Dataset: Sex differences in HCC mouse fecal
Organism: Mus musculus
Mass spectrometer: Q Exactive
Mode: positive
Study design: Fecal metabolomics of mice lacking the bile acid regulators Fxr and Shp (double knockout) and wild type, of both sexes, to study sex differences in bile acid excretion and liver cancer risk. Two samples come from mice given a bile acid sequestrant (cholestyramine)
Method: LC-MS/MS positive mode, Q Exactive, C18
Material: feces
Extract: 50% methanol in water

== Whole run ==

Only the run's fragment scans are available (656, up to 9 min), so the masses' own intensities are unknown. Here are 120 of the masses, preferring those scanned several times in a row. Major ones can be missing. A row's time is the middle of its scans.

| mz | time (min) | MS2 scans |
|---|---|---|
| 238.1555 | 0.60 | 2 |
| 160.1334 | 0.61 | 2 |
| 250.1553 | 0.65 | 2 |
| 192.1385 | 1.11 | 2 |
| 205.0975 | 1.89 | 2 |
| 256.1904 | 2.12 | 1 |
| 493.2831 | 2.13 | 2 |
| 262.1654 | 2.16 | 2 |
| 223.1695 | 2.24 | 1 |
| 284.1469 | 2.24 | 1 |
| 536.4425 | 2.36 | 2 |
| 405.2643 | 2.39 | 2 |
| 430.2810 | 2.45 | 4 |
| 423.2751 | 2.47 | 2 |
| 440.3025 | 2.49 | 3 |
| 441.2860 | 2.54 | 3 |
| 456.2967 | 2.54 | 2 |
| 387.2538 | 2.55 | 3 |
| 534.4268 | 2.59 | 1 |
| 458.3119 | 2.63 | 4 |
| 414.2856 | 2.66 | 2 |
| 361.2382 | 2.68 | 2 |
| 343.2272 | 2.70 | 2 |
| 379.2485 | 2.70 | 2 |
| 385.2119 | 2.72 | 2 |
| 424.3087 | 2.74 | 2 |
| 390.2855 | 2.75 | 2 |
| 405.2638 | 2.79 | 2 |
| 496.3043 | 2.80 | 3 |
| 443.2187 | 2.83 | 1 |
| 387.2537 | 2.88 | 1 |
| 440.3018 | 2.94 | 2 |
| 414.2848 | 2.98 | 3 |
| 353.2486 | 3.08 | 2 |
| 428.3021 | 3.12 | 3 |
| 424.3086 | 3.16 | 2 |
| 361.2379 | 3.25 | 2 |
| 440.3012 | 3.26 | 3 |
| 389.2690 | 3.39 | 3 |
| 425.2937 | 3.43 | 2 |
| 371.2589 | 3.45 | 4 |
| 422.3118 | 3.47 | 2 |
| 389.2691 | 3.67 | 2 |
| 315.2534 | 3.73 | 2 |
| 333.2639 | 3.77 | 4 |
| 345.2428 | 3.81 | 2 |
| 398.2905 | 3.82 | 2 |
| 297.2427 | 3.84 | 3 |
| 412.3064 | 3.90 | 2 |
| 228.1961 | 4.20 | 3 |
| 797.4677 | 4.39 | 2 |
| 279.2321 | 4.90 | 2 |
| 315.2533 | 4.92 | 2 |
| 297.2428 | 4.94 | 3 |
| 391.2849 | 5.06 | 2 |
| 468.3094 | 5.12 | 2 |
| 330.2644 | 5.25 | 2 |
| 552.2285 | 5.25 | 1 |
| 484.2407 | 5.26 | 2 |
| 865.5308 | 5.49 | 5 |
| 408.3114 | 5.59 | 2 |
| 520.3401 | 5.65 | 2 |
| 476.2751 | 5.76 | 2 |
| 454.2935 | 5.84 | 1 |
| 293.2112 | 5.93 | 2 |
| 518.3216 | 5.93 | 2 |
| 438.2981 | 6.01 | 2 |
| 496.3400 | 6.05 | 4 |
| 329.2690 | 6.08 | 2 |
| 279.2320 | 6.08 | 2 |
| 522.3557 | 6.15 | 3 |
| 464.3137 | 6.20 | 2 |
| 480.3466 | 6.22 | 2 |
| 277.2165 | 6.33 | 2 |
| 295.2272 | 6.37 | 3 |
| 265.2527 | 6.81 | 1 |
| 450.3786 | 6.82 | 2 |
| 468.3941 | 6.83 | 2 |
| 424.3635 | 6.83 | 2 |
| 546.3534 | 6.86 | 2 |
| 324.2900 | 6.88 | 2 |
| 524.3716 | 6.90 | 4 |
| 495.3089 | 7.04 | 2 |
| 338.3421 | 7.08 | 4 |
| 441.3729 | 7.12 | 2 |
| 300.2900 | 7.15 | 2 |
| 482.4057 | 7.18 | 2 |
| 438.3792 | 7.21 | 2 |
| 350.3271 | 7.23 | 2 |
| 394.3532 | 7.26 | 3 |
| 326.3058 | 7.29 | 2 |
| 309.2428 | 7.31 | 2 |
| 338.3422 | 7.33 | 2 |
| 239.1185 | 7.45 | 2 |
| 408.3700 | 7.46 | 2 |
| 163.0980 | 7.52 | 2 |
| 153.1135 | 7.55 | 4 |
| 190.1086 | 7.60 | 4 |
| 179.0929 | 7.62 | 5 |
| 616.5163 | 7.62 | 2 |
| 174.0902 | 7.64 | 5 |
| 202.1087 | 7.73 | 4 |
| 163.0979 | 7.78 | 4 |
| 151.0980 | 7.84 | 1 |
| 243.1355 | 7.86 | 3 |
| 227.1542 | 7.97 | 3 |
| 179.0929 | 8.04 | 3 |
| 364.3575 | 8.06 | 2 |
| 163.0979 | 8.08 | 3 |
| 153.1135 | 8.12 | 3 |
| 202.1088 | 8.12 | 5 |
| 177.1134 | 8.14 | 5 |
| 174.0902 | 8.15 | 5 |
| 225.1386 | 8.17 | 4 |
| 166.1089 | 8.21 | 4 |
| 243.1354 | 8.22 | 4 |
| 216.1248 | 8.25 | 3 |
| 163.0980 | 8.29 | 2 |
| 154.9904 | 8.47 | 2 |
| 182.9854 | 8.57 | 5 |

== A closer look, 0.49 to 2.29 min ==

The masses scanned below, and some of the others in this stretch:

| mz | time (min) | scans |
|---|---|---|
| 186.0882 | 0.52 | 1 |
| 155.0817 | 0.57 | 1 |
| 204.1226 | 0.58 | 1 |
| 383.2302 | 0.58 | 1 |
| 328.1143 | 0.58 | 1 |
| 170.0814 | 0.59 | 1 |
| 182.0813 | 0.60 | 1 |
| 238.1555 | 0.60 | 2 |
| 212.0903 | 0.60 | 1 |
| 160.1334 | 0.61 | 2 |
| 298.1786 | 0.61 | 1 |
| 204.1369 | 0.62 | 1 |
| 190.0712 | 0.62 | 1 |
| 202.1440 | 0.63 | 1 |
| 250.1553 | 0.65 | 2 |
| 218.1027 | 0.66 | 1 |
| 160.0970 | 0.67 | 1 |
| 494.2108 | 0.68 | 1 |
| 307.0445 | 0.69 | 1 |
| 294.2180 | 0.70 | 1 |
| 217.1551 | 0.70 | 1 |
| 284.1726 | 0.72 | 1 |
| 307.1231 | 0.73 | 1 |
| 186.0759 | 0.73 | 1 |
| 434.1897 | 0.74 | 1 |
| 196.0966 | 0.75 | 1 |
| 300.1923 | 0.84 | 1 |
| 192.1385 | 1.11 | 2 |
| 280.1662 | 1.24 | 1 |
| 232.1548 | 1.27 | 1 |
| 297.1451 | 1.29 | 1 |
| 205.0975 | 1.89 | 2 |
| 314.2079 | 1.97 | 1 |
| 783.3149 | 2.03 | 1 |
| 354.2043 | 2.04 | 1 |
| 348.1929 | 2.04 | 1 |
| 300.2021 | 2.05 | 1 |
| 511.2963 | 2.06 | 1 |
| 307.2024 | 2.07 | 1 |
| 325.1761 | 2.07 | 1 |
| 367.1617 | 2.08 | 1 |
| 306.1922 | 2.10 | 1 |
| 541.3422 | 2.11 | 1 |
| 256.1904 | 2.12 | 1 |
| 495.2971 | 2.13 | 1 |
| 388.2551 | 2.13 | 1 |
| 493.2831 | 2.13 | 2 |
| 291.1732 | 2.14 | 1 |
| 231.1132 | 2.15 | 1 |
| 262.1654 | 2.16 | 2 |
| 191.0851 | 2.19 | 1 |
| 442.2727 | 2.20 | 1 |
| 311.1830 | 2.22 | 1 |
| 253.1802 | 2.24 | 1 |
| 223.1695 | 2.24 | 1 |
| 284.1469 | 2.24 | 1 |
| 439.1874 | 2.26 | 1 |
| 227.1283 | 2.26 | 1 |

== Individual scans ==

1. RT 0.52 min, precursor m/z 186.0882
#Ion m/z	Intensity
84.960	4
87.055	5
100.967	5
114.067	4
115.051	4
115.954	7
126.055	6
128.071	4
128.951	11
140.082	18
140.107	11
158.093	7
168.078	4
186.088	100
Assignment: Ion formula probably C7H12N3O3+. This spectrum alone may not be enough to confirm it.

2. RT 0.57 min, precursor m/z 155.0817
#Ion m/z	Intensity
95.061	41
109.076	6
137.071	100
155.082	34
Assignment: Ion C7H11N2O2+, likely [M+H]+ of C7H10N2O2; structure open.
Assigned peaks:
  95.061: C5H7N2+
  109.076: C6H9N2+
  137.071: C7H9N2O+
  155.082: C7H11N2O2+ (precursor)

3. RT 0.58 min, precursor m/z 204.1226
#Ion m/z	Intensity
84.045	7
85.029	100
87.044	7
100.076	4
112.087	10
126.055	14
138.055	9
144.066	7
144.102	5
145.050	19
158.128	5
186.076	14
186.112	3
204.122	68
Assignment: Neutral losses: C3H9N to 145.050. Tentative formulas, best first: C9H18NO4+ 0.85. The first would be C9H17NO4 as [M+H]+. Under C9H18NO4+: fragment formulas: 145.050 C6H9O4+, 144.102 C7H14NO2+, 144.066 C6H10NO3+, 138.055 C7H8NO2+, 126.055 C6H8NO2+, 87.044 C4H7O2+, 85.029 C4H5O2+, 84.045 C4H6NO+.

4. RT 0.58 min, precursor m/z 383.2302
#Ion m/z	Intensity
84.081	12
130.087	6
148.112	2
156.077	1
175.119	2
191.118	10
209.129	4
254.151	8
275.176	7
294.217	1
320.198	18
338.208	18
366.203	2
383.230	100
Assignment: Ion C18H31N4O5+, likely [M+H]+ of C18H30N4O5; structure open. Class: Carboxylic acids and derivatives.
Assigned peaks:
  84.081: C5H10N+
  130.087: C6H12NO2+
  148.112: C10H14N+
  156.077: C6H10N3O2+
  175.119: C6H15N4O2+
  191.118: C11H15N2O+
  209.129: C11H17N2O2+
  254.151: C12H20N3O3+
  275.176: C16H23N2O2+
  294.217: C16H28N3O2+
  320.198: C17H26N3O3+
  338.208: C17H28N3O4+
  366.203: C18H28N3O5+
  383.230: C18H31N4O5+ (precursor)

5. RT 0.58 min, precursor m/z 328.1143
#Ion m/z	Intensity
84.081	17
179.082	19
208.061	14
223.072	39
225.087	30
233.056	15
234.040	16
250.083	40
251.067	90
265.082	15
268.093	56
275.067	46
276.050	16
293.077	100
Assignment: Reads as metal adduct ion.

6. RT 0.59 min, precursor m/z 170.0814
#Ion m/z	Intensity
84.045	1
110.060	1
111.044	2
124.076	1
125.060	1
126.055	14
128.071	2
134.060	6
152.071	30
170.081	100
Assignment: Likely pyridoxine, Cc1ncc(CO)c(CO)c1O (C8H11NO3, [M+H]+). Class: Pyridines and derivatives.
Assigned peaks:
  111.044: C6H7O2+
  126.055: C6H8NO2+
  128.071: C6H10NO2+
  134.060: C8H8NO+
  152.071: C8H10NO2+
  170.081: C8H12NO3+ (precursor)
Chance of each structure for C8H11NO3 [M+H]+:
  0.77 pyridoxine, Cc1ncc(CO)c(CO)c1O
  0.23 not listed

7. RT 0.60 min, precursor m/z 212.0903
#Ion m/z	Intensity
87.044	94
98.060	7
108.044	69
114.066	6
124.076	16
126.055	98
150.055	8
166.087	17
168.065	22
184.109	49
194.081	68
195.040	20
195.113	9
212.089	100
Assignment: Neutral losses: H2O to 194.081. Small ions: 126.055 C6H8NO2+, 124.076 C7H10NO+, 108.044 C6H6NO+, 98.060 C5H8NO+, 87.044 C4H7O2+.

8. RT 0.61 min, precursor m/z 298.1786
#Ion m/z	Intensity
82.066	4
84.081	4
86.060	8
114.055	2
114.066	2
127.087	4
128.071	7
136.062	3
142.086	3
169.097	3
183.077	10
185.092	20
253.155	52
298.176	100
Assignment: Small ions: 142.086 C7H12NO2+, 136.062 C5H6N5+, 128.071 C6H10NO2+, 86.060 C4H8NO+, 84.081 C5H10N+, 82.066 C5H8N+.

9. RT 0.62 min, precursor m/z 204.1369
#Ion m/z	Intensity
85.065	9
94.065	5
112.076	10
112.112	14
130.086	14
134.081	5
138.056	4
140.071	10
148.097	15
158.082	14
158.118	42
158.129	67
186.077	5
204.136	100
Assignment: Small ions: 112.112 C7H14N+, 112.076 C6H10NO+, 94.065 C6H8N+, 85.065 C5H9O+.

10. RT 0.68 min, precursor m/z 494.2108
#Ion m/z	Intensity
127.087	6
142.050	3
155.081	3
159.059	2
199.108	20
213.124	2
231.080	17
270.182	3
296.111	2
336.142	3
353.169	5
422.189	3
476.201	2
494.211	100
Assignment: Neutral losses: H2O to 476.201. Tentative formulas, best first: C27H32N3O4S+ 0.79. The first would be C27H31N3O4S as [M+H]+. Under C27H32N3O4S+: peaks explained: 476.201 C27H30N3O3S+, 422.189 C24H28N3O2S+, 353.169 C21H25N2OS+, 336.142 C21H22NOS+, 296.111 C18H18NOS+, 270.182 C13H24N3O3+, 213.124 C10H17N2O3+, 199.108 C9H15N2O3+, 159.059 C6H11N2OS+, 155.081 C7H11N2O2+, 142.050 C6H8NO3+, 127.087 C6H11N2O+.

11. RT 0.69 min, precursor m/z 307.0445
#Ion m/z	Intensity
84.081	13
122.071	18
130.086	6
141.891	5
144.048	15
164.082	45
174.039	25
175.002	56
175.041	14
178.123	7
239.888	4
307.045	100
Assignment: Neutral losses: C5H8O4 to 175.002. Small ions: 122.071 C6H8N3+, 84.081 C5H10N+. Possible markers: 84.081 (lysine or pipecolate immonium). Tentative formulas, best first: C8H12N4O7P+ 0.16.

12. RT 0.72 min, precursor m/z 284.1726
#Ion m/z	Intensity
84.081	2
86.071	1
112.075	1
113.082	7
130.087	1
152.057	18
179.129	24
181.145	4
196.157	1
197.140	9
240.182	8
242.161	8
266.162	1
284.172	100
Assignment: Neutral losses: C2H2O to 242.161, CO2 to 240.182. Small ions: 113.082 C4H9N4+, 84.081 C5H10N+.

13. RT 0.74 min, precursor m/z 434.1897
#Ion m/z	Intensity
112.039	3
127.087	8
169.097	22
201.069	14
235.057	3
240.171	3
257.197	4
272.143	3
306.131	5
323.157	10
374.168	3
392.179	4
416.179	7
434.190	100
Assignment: Ion C17H32N5O4S2+, likely [M+H]+ of C17H31N5O4S2; structure open. Class: Carboxylic acids and derivatives.
Assigned peaks:
  112.039: C5H6NO2+
  127.087: C6H11N2O+
  169.097: C8H13N2O2+
  240.171: C12H22N3O2+
  257.197: C12H25N4O2+
  272.143: C12H22N3O2S+
  306.131: C12H24N3O2S2+
  323.157: C12H27N4O2S2+
  374.168: C15H28N5O2S2+
  392.179: C15H30N5O3S2+
  416.179: C17H30N5O3S2+
  434.190: C17H32N5O4S2+ (precursor)

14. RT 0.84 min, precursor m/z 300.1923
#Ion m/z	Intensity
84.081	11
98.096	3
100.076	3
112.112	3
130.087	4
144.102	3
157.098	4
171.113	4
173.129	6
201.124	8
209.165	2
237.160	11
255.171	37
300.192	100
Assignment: Ion formula probably C14H26N3O4+. This spectrum alone may not be enough to confirm it.
Assigned peaks:
  84.081: C5H10N+
  98.096: C6H12N+
  100.076: C5H10NO+
  112.112: C7H14N+
  130.087: C6H12NO2+
  144.102: C7H14NO2+
  157.098: C7H13N2O2+
  171.113: C8H15N2O2+
  173.129: C8H17N2O2+
  201.124: C9H17N2O3+
  209.165: C12H21N2O+
  237.160: C13H21N2O2+
  255.171: C13H23N2O3+
  300.192: C14H26N3O4+ (precursor)

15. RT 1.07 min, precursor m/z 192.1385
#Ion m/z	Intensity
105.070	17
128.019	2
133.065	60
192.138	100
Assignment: Ion formula probably C12H18NO+. This spectrum alone may not be enough to confirm it.
Assigned peaks:
  105.070: C8H9+
  133.065: C9H9O+
  192.138: C12H18NO+ (precursor)

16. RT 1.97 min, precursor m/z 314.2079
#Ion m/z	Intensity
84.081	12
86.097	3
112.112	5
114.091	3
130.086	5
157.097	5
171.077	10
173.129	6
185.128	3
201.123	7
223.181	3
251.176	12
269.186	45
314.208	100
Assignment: Ion C15H28N3O4+, likely [M+H]+ of C15H27N3O4; structure open. Class: Carboxylic acids and derivatives. A better scan would help confirm this.
Assigned peaks:
  84.081: C5H10N+
  86.097: C5H12N+
  112.112: C7H14N+
  114.091: C6H12NO+
  130.086: C6H12NO2+
  157.097: C7H13N2O2+
  171.077: C7H11N2O3+
  173.129: C8H17N2O2+
  185.128: C9H17N2O2+
  201.123: C9H17N2O3+
  223.181: C13H23N2O+
  251.176: C14H23N2O2+
  269.186: C14H25N2O3+
  314.208: C15H28N3O4+ (precursor)

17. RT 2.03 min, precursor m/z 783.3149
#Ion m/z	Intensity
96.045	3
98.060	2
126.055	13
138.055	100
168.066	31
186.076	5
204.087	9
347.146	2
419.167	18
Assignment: Small ions: 168.066 C8H10NO3+, 138.055 C7H8NO2+, 126.055 C6H8NO2+.

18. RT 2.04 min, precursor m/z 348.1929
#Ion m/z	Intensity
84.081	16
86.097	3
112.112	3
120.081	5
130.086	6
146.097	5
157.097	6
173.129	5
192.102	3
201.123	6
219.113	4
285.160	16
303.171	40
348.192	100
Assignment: Neutral losses: CH3NO to 303.171. Tentative formulas, best first: C18H26N3O4+ 0.54. The first would be C18H25N3O4 as [M+H]+. Under C18H26N3O4+: assigned ions: 303.171 C17H23N2O3+, 285.160 C17H21N2O2+, 219.113 C12H15N2O2+, 201.123 C9H17N2O3+, 192.102 C11H14NO2+, 173.129 C8H17N2O2+, 157.097 C7H13N2O2+, 146.097 C10H12N+, 130.086 C6H12NO2+, 120.081 C8H10N+, 112.112 C7H14N+, 86.097 C5H12N+, 84.081 C5H10N+.

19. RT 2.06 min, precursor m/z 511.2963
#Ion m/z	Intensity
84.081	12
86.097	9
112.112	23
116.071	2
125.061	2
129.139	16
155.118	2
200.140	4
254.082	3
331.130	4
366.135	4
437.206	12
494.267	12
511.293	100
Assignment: Small ions: 155.118 C8H15N2O+, 129.139 C7H17N2+, 116.071 C5H10NO2+, 112.112 C7H14N+, 86.097 C5H12N+, 84.081 C5H10N+. Possible markers: 86.097 (leucine or isoleucine immonium), 84.081 (lysine or pipecolate immonium).

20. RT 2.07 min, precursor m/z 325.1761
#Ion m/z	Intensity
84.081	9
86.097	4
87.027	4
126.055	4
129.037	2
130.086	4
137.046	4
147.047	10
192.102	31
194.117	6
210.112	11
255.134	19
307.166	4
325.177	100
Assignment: Ion formula probably C16H25N2O5+. This spectrum alone may not be enough to confirm it.
Assigned peaks:
  84.081: C5H10N+
  86.097: C5H12N+
  126.055: C6H8NO2+
  130.086: C6H12NO2+
  192.102: C11H14NO2+
  194.117: C11H16NO2+
  210.112: C11H16NO3+
  255.134: C12H19N2O4+
  307.166: C16H23N2O4+
  325.177: C16H25N2O5+ (precursor)

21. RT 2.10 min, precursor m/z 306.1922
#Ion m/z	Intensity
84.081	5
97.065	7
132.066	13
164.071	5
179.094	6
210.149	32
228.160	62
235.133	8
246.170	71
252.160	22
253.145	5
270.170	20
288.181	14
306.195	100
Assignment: Neutral losses: H2O to 288.181, 2 H2O to 270.170, 3 H2O to 252.160, C2H4O2 to 246.170. Tentative formulas, best first: C14H28NO6+ 0.88. The first would be C14H27NO6 as [M+H]+. Under C14H28NO6+: assigned ions: 288.181 C14H26NO5+, 270.170 C14H24NO4+, 253.145 C14H21O4+, 252.160 C14H22NO3+, 246.170 C12H24NO4+, 235.133 C14H19O3+, 228.160 C12H22NO3+, 210.149 C12H20NO2+, 164.071 C9H10NO2+, 132.066 C5H10NO3+, 97.065 C6H9O+, 84.081 C5H10N+.

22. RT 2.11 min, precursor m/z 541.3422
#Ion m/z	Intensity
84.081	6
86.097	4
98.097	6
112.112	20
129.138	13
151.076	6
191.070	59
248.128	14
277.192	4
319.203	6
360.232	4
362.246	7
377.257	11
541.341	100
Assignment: Ion C30H45N4O5+, likely [M+H]+ of C30H44N4O5; structure open.
Assigned peaks:
  84.081: C5H10N+
  86.097: C5H12N+
  98.097: C6H12N+
  112.112: C7H14N+
  129.138: C7H17N2+
  151.076: C9H11O2+
  191.070: C11H11O3+
  248.128: C14H18NO3+
  277.192: C16H25N2O2+
  319.203: C18H27N2O3+
  360.232: C25H30NO+
  541.341: C30H45N4O5+ (precursor)

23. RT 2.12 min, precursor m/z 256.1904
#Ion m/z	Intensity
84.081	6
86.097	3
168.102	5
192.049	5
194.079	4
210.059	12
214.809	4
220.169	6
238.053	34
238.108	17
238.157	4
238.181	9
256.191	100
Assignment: Ion formula probably C14H26NO3+. A better scan would help confirm this.

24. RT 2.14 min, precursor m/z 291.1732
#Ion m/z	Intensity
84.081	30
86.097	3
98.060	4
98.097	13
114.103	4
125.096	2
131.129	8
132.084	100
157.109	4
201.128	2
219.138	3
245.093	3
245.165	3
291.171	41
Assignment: Ion C13H27N2O3S+, likely [M+H]+ of C13H26N2O3S; structure open. Class: Carboxylic acids and derivatives.
Assigned peaks:
  84.081: C5H10N+
  98.060: C5H8NO+
  98.097: C6H12N+
  132.084: C6H14NS+
  291.171: C13H27N2O3S+ (precursor)

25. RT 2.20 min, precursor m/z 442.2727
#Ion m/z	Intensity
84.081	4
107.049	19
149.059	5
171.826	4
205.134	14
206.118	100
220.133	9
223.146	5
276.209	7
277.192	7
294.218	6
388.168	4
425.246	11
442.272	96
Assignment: Ion C25H36N3O4+, likely [M+H]+ of C25H35N3O4; structure open. Class: Phenols.
Assigned peaks:
  84.081: C5H10N+
  107.049: C7H7O+
  149.059: C9H9O2+
  205.134: C12H17N2O+
  206.118: C12H16NO2+
  220.133: C13H18NO2+
  277.192: C16H25N2O2+
  294.218: C16H28N3O2+
  425.246: C25H33N2O4+
  442.272: C25H36N3O4+ (precursor)
Chance of each structure for C25H35N3O4 [M+H]+:
  0.11 NCCCCN(CCCNC(=O)CCc1ccc(O)cc1)C(=O)CCc1ccc(O)cc1 (in silico)
  0.05 O=C(CCc1ccc(O)cc1)NCCCCNCCCNC(=O)CCc1ccc(O)cc1 (in silico)
  0.84 not listed

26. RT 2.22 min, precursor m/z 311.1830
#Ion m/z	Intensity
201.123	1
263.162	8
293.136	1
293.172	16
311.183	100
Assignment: Ion formula probably C15H28NaO5+.
Assigned peaks:
  263.162: C14H24NaO3+
  293.172: C15H26NaO4+
  311.183: C15H28NaO5+ (precursor)

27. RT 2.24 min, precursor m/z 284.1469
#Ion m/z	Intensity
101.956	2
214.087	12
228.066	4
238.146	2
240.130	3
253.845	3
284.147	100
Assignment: The ion is C12H23NNaO5+. Another ion of the same compound would help confirm this.

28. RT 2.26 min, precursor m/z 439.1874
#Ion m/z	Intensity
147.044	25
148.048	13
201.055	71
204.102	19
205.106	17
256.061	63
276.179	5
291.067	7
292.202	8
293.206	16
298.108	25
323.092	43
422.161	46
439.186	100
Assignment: Ion C24H27N2O6+, likely [M+H]+ of C24H26N2O6; structure open.
Assigned peaks:
  147.044: C9H7O2+
  201.055: C12H9O3+
  204.102: C12H14NO2+
  256.061: C14H10NO4+
  291.067: C18H11O4+
  298.108: C17H16NO4+
  323.092: C19H15O5+
  422.161: C24H24NO6+
  439.186: C24H27N2O6+ (precursor)

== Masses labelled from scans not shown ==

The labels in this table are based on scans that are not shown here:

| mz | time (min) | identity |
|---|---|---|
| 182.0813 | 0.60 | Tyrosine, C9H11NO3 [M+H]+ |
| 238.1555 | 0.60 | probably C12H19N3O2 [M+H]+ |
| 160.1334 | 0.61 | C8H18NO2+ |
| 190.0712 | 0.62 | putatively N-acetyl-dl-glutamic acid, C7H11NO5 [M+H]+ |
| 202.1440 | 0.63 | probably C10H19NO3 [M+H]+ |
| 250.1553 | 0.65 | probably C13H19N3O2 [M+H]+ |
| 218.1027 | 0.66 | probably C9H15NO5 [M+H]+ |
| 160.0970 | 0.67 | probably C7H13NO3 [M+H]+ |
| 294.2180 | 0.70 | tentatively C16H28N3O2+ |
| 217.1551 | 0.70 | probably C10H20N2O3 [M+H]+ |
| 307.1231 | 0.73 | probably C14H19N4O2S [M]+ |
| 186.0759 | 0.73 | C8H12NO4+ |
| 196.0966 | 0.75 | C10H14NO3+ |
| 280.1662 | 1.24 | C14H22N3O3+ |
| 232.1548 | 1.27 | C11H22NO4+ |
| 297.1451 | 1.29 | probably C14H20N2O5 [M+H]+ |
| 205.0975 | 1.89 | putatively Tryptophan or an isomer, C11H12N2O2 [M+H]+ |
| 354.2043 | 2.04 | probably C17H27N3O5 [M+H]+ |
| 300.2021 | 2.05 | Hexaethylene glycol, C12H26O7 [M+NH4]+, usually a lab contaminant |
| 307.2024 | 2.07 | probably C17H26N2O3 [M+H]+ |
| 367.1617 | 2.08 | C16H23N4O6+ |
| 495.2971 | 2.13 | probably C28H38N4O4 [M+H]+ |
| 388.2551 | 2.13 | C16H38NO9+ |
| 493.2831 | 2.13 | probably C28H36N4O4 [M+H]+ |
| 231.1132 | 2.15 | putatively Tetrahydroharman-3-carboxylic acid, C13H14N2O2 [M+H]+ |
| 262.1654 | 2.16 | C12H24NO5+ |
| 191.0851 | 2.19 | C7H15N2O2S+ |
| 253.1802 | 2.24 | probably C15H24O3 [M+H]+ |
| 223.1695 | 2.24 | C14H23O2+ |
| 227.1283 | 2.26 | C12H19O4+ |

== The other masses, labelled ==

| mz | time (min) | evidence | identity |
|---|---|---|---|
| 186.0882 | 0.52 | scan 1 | tentatively C7H12N3O3+ |
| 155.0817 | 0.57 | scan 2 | probably C7H10N2O2 [M+H]+ |
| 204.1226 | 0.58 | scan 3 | not assigned |
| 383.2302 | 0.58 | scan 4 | probably C18H30N4O5 [M+H]+ |
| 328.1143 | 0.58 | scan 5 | probably a metal adduct ion |
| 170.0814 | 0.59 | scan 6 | likely pyridoxine, C8H11NO3 [M+H]+ |
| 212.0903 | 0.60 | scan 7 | not assigned |
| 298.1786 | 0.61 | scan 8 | not assigned |
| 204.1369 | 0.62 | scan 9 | not assigned |
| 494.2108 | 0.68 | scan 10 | not assigned |
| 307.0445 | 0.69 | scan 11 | not assigned |
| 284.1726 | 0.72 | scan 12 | not assigned |
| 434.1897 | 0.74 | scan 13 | probably C17H31N5O4S2 [M+H]+ |
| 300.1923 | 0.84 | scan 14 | tentatively C14H26N3O4+ |
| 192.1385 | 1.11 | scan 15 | tentatively C12H18NO+ |
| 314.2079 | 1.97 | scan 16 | probably C15H27N3O4 [M+H]+ |
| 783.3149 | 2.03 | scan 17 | not assigned |
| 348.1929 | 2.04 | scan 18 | not assigned |
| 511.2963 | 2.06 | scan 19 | not assigned |
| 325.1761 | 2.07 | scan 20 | tentatively C16H25N2O5+ |
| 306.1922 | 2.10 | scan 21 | not assigned |
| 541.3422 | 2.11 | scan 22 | probably C30H44N4O5 [M+H]+ |
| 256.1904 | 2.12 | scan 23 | tentatively C14H26NO3+ |
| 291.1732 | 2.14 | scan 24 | probably C13H26N2O3S [M+H]+ |
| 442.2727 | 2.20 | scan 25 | probably C25H35N3O4 [M+H]+ |
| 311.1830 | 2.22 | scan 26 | tentatively C15H28NaO5+ |
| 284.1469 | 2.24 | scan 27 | probably C12H23NNaO5+ |
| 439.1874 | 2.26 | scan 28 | probably C24H26N2O6 [M+H]+ |